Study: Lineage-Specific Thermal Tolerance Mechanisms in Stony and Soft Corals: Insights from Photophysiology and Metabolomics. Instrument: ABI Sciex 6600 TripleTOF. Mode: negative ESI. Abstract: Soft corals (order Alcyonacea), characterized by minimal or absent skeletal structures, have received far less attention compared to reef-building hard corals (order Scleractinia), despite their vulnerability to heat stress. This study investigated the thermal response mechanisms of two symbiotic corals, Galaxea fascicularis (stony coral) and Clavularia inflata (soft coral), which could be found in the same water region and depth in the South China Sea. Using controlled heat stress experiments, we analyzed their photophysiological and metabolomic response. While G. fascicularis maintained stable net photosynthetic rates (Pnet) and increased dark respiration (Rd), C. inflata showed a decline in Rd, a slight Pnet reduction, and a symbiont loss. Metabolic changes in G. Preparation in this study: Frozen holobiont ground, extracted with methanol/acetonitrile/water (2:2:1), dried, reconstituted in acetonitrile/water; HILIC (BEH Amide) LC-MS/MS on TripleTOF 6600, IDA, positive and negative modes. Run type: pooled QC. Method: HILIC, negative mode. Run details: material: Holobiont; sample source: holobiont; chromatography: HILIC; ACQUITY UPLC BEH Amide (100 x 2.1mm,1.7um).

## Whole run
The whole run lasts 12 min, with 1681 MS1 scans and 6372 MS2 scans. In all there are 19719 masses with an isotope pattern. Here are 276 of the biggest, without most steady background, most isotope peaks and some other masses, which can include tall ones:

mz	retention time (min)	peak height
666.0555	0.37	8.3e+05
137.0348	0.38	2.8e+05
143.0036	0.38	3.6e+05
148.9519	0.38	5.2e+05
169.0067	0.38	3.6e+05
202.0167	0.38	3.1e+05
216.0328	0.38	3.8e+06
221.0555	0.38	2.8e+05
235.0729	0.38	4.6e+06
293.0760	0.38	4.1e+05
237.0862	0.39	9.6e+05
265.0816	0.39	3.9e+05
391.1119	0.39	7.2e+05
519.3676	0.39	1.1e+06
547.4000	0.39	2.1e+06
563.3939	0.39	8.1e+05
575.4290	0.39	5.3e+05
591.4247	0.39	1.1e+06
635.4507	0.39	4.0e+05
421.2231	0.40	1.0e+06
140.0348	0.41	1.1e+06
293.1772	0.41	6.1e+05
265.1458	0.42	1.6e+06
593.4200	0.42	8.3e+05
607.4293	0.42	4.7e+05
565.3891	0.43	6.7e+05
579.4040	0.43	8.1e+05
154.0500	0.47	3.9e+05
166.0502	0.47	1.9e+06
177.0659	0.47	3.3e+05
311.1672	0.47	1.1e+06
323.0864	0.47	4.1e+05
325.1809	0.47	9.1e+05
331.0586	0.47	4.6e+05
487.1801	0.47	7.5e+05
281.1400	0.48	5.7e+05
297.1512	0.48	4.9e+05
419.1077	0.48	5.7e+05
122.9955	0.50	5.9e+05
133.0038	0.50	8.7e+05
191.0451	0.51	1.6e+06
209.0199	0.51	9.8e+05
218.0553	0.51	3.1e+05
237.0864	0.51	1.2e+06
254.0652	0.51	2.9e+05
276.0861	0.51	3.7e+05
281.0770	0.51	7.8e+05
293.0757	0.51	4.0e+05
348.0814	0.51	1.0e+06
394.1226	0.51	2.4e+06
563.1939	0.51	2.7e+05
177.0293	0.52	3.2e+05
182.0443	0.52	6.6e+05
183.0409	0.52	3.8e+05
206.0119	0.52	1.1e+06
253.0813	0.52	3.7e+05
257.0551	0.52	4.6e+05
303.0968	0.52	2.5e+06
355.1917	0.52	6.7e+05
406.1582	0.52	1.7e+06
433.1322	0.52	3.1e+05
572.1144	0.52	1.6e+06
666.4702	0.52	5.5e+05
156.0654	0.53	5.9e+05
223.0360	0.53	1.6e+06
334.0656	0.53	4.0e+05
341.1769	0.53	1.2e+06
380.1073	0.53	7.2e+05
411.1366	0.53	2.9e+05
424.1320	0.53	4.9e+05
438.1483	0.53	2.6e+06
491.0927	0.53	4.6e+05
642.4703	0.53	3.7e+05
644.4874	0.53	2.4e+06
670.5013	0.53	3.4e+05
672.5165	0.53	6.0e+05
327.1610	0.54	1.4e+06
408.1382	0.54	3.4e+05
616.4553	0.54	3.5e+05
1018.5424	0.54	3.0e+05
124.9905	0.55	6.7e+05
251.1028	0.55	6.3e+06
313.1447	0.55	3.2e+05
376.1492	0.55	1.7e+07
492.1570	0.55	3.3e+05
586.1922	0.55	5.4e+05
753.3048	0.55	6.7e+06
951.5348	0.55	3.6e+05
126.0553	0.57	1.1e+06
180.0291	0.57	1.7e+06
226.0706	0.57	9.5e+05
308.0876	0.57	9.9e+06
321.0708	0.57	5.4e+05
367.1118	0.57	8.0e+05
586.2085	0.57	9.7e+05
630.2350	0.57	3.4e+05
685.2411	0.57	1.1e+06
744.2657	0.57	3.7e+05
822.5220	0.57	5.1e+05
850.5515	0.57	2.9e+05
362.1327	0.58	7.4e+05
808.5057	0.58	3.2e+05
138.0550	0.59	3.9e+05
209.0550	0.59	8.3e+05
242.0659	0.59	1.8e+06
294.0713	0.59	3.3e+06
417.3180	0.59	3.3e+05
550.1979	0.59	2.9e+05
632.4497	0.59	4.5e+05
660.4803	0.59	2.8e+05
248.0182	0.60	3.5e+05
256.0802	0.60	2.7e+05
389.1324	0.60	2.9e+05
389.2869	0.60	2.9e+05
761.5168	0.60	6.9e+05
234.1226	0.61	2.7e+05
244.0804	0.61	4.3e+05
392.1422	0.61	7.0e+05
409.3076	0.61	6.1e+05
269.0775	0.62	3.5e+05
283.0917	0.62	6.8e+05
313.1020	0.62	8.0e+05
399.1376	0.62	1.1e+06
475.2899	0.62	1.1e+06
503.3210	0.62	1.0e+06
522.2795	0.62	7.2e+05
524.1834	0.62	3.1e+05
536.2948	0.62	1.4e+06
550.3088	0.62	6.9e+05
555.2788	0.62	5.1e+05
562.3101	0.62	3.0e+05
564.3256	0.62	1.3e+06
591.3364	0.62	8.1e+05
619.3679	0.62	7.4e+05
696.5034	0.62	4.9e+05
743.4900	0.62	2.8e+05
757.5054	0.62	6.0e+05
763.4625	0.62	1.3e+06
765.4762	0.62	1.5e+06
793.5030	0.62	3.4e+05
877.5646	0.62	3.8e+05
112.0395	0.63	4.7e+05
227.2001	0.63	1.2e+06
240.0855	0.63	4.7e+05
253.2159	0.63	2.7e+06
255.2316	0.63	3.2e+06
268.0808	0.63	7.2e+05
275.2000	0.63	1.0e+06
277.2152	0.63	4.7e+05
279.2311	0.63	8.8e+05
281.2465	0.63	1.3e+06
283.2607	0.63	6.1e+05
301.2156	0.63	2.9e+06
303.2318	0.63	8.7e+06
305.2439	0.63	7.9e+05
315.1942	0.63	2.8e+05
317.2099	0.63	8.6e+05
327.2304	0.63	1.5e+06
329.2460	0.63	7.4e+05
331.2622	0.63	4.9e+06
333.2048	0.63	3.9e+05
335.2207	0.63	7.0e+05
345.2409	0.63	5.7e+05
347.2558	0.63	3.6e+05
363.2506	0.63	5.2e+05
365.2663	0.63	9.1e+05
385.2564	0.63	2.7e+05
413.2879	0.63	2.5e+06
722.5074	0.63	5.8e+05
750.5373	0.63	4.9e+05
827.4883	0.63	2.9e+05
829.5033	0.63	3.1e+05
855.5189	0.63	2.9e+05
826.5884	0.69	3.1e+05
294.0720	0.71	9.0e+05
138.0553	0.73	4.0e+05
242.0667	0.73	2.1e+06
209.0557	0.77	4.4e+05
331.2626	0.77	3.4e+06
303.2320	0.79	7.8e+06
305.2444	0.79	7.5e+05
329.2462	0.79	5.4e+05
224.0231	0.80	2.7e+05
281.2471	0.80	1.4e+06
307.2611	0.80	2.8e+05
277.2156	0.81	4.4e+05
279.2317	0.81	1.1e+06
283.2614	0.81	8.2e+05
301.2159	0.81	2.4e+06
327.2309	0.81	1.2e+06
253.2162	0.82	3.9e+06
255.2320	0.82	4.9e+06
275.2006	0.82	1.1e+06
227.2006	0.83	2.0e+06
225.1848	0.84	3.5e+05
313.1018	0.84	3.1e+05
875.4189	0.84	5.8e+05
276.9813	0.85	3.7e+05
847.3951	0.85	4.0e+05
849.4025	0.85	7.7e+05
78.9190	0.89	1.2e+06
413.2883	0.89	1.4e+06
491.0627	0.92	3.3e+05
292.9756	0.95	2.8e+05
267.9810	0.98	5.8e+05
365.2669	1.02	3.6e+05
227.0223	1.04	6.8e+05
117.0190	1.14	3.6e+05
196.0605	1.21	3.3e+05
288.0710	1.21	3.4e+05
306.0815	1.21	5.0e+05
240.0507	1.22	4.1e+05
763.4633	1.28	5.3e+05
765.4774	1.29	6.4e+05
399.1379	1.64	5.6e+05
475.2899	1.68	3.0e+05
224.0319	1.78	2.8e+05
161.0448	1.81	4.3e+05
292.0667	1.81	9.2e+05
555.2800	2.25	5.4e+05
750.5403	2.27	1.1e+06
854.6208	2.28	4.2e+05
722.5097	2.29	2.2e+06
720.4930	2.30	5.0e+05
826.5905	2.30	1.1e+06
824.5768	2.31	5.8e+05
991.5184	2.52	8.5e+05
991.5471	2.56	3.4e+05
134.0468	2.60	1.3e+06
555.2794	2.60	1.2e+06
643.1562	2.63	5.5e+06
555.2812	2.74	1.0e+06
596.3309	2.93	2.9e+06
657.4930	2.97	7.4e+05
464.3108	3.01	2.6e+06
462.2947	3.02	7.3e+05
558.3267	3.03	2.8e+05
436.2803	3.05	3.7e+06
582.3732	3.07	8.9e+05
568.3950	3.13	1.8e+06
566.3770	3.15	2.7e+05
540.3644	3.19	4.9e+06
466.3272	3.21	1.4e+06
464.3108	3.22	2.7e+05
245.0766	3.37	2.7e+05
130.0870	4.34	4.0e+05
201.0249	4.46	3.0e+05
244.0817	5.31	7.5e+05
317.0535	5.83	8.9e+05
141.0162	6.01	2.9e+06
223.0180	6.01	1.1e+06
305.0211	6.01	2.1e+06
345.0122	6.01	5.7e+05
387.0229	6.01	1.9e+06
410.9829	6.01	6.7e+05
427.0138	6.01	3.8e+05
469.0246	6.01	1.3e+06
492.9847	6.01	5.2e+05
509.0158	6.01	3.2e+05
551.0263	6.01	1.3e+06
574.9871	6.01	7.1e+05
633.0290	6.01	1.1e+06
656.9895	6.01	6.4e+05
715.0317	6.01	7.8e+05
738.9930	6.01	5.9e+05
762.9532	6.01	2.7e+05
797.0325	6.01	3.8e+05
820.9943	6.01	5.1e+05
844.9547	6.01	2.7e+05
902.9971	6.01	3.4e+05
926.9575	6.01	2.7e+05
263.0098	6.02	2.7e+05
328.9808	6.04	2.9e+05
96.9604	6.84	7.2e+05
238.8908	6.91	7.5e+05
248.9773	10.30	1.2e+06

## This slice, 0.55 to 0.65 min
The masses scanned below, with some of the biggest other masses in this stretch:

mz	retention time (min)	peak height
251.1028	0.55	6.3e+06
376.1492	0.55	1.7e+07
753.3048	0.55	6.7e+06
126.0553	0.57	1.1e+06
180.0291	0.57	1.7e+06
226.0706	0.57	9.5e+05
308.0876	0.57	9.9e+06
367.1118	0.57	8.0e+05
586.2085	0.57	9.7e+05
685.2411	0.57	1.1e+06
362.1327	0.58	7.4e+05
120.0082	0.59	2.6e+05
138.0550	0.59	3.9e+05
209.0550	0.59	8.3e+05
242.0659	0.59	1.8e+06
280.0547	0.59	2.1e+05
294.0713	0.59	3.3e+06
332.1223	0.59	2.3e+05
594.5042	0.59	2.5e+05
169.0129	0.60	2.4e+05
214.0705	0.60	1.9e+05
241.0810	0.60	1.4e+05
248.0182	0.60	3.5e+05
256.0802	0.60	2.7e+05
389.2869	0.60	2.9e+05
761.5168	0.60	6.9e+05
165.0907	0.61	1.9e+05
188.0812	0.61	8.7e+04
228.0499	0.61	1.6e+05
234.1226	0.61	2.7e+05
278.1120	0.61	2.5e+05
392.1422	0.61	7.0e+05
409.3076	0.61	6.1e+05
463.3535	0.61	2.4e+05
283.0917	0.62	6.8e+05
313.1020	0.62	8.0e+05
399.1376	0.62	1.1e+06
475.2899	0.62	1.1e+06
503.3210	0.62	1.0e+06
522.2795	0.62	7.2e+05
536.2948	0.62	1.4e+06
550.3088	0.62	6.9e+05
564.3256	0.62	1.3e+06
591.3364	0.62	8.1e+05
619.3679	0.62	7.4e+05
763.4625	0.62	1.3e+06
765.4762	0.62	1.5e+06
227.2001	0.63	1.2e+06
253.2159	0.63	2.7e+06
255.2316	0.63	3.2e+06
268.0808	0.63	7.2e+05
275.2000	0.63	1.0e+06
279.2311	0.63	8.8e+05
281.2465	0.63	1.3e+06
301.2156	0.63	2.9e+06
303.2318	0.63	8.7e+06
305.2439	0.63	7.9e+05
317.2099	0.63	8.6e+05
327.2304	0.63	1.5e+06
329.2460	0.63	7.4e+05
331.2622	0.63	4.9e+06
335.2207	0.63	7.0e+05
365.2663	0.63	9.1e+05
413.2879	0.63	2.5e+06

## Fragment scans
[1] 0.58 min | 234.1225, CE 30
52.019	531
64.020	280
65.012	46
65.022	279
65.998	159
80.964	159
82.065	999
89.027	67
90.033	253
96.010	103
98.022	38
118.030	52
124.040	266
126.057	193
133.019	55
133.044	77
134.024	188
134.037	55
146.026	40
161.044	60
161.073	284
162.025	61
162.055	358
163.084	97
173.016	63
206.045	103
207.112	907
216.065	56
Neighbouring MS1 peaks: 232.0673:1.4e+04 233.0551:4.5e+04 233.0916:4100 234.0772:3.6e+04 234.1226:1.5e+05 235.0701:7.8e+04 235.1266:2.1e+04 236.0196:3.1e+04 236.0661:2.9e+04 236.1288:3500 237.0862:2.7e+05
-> Likely formula C12H17N3O2 ([M-H]-, ion C12H16N3O2-). Estimated probability 0.84.
Peaks: 52.019 = C3H2N-; 64.020 = C4H2N-; 65.998 = C3NO-; 82.065 = C5H8N-; 90.033 = C6H4N-; 96.010 = C4H2NO2-; 118.030 = C7H4NO-; 124.040 = C6H6NO2-; 126.057 = C6H8NO2-; 134.024 = C7H4NO2-; 134.037 = C6H4N3O-; 161.073 = C9H9N2O-; 162.055 = C9H8NO2-; 207.112 = C11H15N2O2-

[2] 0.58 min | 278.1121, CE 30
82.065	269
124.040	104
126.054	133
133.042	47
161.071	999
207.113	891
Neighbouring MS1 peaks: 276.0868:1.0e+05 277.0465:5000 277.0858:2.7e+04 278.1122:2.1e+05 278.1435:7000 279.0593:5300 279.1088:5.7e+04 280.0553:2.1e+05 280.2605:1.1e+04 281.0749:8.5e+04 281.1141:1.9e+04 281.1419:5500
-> Ranked ion formulas (unconfirmed): C13H16N3O4-, score 0.35. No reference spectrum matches.

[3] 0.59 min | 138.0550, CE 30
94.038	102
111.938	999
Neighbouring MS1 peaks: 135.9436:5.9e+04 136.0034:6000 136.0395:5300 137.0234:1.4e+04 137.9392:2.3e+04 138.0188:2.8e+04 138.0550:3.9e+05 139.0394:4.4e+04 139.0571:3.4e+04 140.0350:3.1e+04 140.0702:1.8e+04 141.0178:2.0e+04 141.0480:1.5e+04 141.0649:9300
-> Tentative composition C7H8NO2-. Much of the strong signal is not assigned to this ion.

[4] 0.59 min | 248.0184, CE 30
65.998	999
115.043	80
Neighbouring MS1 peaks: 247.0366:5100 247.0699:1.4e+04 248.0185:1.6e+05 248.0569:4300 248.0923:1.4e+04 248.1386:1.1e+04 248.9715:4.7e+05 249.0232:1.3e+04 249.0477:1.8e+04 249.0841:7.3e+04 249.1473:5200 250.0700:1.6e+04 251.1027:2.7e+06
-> Likely formula C11H7NO6 ([M-H]-, ion C11H6NO6-). Estimated probability 0.74.
Peaks: 65.998 = C3NO-

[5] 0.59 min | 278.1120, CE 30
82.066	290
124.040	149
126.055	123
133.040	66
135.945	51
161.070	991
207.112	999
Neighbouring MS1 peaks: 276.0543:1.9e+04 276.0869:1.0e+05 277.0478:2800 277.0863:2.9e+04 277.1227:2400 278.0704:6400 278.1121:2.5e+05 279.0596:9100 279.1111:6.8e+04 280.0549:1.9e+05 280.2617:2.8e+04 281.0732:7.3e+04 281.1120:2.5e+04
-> Ranked ion formulas (unconfirmed): C13H16N3O4-, score 0.19. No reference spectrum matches.

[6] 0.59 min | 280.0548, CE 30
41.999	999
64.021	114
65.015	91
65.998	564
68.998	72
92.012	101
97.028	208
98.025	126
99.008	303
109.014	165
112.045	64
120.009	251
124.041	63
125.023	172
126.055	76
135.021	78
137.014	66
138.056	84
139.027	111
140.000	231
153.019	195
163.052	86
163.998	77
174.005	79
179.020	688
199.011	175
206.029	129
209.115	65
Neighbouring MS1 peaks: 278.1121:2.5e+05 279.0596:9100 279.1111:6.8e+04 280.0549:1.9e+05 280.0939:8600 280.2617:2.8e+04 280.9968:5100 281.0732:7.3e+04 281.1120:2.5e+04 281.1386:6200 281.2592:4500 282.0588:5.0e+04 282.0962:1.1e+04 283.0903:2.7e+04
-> Ranked ion formulas (unconfirmed): C11H10N3O6-, score 0.11. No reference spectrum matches.

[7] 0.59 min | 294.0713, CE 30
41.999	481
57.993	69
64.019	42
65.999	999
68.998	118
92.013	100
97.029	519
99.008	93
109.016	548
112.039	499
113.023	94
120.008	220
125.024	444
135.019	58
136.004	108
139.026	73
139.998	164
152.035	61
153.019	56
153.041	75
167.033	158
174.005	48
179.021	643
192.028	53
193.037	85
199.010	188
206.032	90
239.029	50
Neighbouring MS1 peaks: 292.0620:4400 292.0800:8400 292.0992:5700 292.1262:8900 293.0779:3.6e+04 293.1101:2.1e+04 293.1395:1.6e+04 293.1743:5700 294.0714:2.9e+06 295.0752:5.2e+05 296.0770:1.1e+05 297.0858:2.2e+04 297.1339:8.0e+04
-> Tentative composition C12H12N3O6-. Estimated probability 0.79.
Peaks: 41.999 = CNO-; 57.993 = CNO2-; 64.019 = C4H2N-; 65.999 = C3NO-; 68.998 = C3HO2-; 97.029 = C5H5O2-; 99.008 = C4H3O3-; 112.039 = C5H6NO2-; 113.023 = C5H5O3-; 125.024 = C6H5O3-; 139.026 = C3H7O6-; 152.035 = C7H6NO3-; 153.019 = C7H5O4-; 174.005 = C5H4NO6-; 239.029 = C9H7N2O6-

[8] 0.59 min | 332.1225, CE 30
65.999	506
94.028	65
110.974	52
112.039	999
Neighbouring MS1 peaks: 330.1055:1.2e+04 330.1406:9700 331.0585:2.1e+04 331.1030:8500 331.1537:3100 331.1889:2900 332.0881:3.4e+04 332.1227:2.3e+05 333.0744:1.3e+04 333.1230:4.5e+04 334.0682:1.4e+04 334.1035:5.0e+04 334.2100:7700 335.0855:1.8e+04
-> Tentative composition C16H18N3O5-. Estimated probability 0.67.
Peaks: 65.999 = C3NO-; 94.028 = C5H4NO-; 112.039 = C5H6NO2-

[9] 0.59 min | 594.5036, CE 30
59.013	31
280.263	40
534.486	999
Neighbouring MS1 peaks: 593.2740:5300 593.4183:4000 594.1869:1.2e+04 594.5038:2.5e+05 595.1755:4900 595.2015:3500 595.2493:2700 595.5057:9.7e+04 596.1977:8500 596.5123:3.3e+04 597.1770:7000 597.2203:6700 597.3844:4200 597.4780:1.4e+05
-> Tentative composition C36H68NO5-. Estimated probability 0.78.
Peaks: 280.263 = C18H34NO-; 534.486 = C34H64NO3-

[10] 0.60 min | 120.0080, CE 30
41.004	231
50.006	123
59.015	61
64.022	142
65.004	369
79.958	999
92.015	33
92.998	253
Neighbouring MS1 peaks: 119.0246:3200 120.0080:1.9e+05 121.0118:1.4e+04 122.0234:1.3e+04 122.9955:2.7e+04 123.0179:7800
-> Appears at about the same time as scan 7, which has this ion among its fragments, so it may be a piece broken off in the ion source. From this scan alone: Tentative composition C6H2NO2-. Much of the strong signal is not assigned to this ion.

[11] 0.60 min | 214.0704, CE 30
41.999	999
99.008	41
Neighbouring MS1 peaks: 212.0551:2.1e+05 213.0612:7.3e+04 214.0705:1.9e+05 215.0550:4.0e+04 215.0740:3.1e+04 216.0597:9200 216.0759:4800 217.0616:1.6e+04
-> Ranked ion formulas (unconfirmed): C9H12NO5-, score 0.88. Top candidate: [M-H]- of C9H13NO5. Under C9H12NO5-: assigned product ions: 99.008 C4H3O3-, 41.999 CNO-. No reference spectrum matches.

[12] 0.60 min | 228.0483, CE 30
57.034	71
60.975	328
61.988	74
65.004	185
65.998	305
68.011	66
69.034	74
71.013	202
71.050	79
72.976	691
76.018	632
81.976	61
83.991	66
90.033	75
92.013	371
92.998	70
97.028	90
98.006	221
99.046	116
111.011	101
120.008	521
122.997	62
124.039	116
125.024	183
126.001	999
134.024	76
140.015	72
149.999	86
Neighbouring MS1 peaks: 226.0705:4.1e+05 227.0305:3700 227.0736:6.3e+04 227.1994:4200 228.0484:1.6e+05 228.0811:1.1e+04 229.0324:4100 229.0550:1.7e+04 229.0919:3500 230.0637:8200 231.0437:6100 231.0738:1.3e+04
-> Tentative composition C9H10NO6-. Another ion of the same compound would help confirm this. Estimated probability 0.51.
Peaks: 57.034 = C3H5O-; 65.004 = C4HO-; 65.998 = C3NO-; 69.034 = C4H5O-; 71.013 = C3H3O2-; 71.050 = C4H7O-; 90.033 = C6H4N-; 97.028 = C5H5O2-; 99.046 = C5H7O2-; 124.039 = C6H6NO2-; 125.024 = C6H5O3-; 134.024 = C7H4NO2-

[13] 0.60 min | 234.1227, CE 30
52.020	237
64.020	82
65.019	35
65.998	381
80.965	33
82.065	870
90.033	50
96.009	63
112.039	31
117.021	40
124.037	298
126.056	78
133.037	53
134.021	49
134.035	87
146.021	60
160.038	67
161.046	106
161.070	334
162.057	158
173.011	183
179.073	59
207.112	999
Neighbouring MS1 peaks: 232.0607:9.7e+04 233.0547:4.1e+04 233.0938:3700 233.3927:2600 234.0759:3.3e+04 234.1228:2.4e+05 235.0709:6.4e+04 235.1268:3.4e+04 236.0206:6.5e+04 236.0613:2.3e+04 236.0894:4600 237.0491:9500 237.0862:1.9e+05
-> Likely formula C12H17N3O2 ([M-H]-, ion C12H16N3O2-). This scan alone may not settle the call. Estimated probability 0.79.
Peaks: 52.020 = C3H2N-; 64.020 = C4H2N-; 65.998 = C3NO-; 82.065 = C5H8N-; 90.033 = C6H4N-; 96.009 = C4H2NO2-; 126.056 = C6H8NO2-; 134.035 = C6H4N3O-; 161.070 = C9H9N2O-; 162.057 = C9H8NO2-; 207.112 = C11H15N2O2-

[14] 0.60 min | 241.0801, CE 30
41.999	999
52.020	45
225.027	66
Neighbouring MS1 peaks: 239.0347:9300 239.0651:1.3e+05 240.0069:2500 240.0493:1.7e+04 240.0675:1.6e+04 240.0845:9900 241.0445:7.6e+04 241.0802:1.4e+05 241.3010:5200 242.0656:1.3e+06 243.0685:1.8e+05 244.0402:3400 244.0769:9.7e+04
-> Tentative composition C10H13N2O5-. Estimated probability 0.80.
Peaks: 41.999 = CNO-; 52.020 = C3H2N-

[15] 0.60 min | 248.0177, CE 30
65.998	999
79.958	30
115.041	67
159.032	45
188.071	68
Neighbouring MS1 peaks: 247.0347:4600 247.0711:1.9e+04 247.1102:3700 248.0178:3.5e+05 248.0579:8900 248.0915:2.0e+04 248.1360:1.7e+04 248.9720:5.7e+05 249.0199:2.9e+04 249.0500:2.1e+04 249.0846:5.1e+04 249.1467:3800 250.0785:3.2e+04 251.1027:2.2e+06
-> Likely formula C8H7NO4 ([M-H+HCOONa]-, ion C9H7NNaO6-). Another ion of the same compound would help confirm this. Estimated probability 0.86.
Peaks: 65.998 = C3NO-

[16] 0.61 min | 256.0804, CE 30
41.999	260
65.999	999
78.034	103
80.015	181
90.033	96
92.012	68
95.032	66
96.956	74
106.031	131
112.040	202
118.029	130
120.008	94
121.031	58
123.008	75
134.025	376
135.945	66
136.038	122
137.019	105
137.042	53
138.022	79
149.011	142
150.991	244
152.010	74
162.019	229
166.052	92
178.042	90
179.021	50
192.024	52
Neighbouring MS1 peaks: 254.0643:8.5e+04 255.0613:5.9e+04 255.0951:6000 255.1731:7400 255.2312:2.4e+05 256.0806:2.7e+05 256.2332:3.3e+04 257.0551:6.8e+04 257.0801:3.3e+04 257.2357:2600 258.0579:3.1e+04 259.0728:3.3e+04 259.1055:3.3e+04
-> Likely formula C11H15NO6 ([M-H]-, ion C11H14NO6-). Estimated probability 0.76.
Peaks: 41.999 = CNO-; 65.999 = C3NO-; 78.034 = C5H4N-; 80.015 = C4H2NO-; 90.033 = C6H4N-; 106.031 = C6H4NO-; 112.040 = C5H6NO2-; 118.029 = C7H4NO-; 121.031 = C7H5O2-; 134.025 = C7H4NO2-; 166.052 = C8H8NO3-

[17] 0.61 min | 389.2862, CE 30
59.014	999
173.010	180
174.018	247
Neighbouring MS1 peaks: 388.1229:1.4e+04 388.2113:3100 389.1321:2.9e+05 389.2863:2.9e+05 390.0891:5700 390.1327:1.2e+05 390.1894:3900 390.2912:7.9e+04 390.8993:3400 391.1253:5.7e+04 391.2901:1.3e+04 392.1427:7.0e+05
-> Tentative composition C21H41O6-. This scan alone may not settle the call. Estimated probability 0.83. The spectrum may be mixed.
Peaks: 59.014 = C2H3O2-

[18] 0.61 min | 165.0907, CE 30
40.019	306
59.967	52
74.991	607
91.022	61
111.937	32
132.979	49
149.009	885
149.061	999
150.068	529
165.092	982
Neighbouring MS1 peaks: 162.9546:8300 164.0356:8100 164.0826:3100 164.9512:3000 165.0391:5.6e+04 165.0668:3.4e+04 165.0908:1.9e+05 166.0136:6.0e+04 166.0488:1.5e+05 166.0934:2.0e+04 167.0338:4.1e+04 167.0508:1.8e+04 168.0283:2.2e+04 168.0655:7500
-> Likely formula C10H14O2 ([M-H]-, ion C10H13O2-).

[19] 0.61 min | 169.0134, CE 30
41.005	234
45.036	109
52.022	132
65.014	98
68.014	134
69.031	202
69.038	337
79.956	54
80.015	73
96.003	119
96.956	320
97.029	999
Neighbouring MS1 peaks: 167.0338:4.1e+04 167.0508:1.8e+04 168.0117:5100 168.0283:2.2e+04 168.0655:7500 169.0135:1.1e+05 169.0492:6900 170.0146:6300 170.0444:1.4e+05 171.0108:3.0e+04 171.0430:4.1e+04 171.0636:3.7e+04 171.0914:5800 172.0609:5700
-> Likely formula C7H6O5 ([M-H]-, ion C7H5O5-). Much of the strong signal is not assigned to this ion.

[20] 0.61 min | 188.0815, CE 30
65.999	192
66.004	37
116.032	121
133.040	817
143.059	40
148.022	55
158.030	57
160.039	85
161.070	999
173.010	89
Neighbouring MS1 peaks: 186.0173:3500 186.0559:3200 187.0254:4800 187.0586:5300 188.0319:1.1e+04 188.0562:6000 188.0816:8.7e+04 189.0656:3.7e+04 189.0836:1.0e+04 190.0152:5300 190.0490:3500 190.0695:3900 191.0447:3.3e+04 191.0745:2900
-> Tentative composition C10H10N3O-. Estimated probability 0.71.
Peaks: 65.999 = C3NO-; 133.040 = C7H5N2O-; 161.070 = C9H9N2O-

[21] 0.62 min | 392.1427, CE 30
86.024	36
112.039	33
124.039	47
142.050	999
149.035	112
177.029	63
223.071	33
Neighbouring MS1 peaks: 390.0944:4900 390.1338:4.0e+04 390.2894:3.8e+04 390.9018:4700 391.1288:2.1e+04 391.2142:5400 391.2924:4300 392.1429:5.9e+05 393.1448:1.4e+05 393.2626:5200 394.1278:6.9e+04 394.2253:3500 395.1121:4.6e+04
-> Ranked ion formulas (unconfirmed): C18H22N3O7-, score 0.15. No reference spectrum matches.

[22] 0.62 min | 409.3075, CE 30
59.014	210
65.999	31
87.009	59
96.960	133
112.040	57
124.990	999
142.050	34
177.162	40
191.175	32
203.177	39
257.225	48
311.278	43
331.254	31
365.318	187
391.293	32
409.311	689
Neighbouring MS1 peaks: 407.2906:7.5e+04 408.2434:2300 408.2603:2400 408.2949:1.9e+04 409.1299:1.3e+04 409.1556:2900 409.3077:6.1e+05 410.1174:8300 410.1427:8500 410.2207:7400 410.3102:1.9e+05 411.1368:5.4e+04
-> The ion is C28H41O2-.

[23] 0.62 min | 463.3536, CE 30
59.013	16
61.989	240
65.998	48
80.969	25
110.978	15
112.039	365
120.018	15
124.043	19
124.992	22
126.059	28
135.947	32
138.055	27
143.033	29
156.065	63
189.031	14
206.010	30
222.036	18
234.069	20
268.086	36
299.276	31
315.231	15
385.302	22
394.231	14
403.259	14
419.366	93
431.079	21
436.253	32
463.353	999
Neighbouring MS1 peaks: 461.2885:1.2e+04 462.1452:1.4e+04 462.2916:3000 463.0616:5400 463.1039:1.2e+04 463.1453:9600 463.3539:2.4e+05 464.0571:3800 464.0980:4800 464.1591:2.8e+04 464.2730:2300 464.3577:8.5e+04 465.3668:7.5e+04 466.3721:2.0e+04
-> Tentative composition C32H47O2-. This scan alone may not settle the call.

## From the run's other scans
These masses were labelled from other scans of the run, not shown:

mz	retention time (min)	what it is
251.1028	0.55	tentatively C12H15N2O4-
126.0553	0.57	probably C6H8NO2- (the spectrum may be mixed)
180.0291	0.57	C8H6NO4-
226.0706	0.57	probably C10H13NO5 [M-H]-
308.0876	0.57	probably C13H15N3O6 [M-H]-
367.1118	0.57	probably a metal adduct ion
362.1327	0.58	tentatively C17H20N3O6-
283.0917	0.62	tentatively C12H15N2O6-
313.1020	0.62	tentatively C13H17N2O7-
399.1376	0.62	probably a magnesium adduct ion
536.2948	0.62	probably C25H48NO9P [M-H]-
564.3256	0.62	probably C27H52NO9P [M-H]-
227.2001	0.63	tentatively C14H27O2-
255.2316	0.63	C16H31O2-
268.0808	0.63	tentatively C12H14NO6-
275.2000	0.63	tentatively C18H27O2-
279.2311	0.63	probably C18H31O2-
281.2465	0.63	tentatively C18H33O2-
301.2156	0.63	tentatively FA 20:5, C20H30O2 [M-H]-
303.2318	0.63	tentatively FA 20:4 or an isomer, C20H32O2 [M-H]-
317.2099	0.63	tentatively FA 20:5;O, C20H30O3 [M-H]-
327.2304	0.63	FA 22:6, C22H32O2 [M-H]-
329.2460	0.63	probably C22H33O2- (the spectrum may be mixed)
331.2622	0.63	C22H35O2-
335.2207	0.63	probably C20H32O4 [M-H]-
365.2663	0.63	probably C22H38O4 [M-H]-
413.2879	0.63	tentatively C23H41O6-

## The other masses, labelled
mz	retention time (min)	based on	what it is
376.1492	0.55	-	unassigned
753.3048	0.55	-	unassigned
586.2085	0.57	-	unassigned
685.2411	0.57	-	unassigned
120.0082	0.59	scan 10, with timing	C6H2NO2-, probably an in-source fragment of the molecule that gives 294.0713 (tentatively C12H12N3O6-)
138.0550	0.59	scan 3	tentatively C7H8NO2- (the spectrum may be mixed)
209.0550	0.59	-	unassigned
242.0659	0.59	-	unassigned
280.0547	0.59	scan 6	unassigned
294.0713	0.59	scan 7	tentatively C12H12N3O6-
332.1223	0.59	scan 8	tentatively C16H18N3O5-
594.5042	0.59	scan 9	tentatively C36H68NO5-
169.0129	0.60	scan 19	probably C7H6O5 [M-H]- (the spectrum may be mixed)
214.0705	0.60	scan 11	unassigned
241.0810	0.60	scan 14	tentatively C10H13N2O5-
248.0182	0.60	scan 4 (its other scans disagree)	probably C11H7NO6 [M-H]-
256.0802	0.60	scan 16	probably C11H15NO6 [M-H]-
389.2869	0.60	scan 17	tentatively C21H41O6- (the spectrum may be mixed)
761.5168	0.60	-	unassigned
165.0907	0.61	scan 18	probably C10H14O2 [M-H]-
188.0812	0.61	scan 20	tentatively C10H10N3O-
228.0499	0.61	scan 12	tentatively C9H10NO6-
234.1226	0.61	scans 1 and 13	probably C12H17N3O2 [M-H]-
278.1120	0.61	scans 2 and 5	unassigned
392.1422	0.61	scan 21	unassigned
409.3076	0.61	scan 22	probably C28H41O2-
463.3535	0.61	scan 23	tentatively C32H47O2-
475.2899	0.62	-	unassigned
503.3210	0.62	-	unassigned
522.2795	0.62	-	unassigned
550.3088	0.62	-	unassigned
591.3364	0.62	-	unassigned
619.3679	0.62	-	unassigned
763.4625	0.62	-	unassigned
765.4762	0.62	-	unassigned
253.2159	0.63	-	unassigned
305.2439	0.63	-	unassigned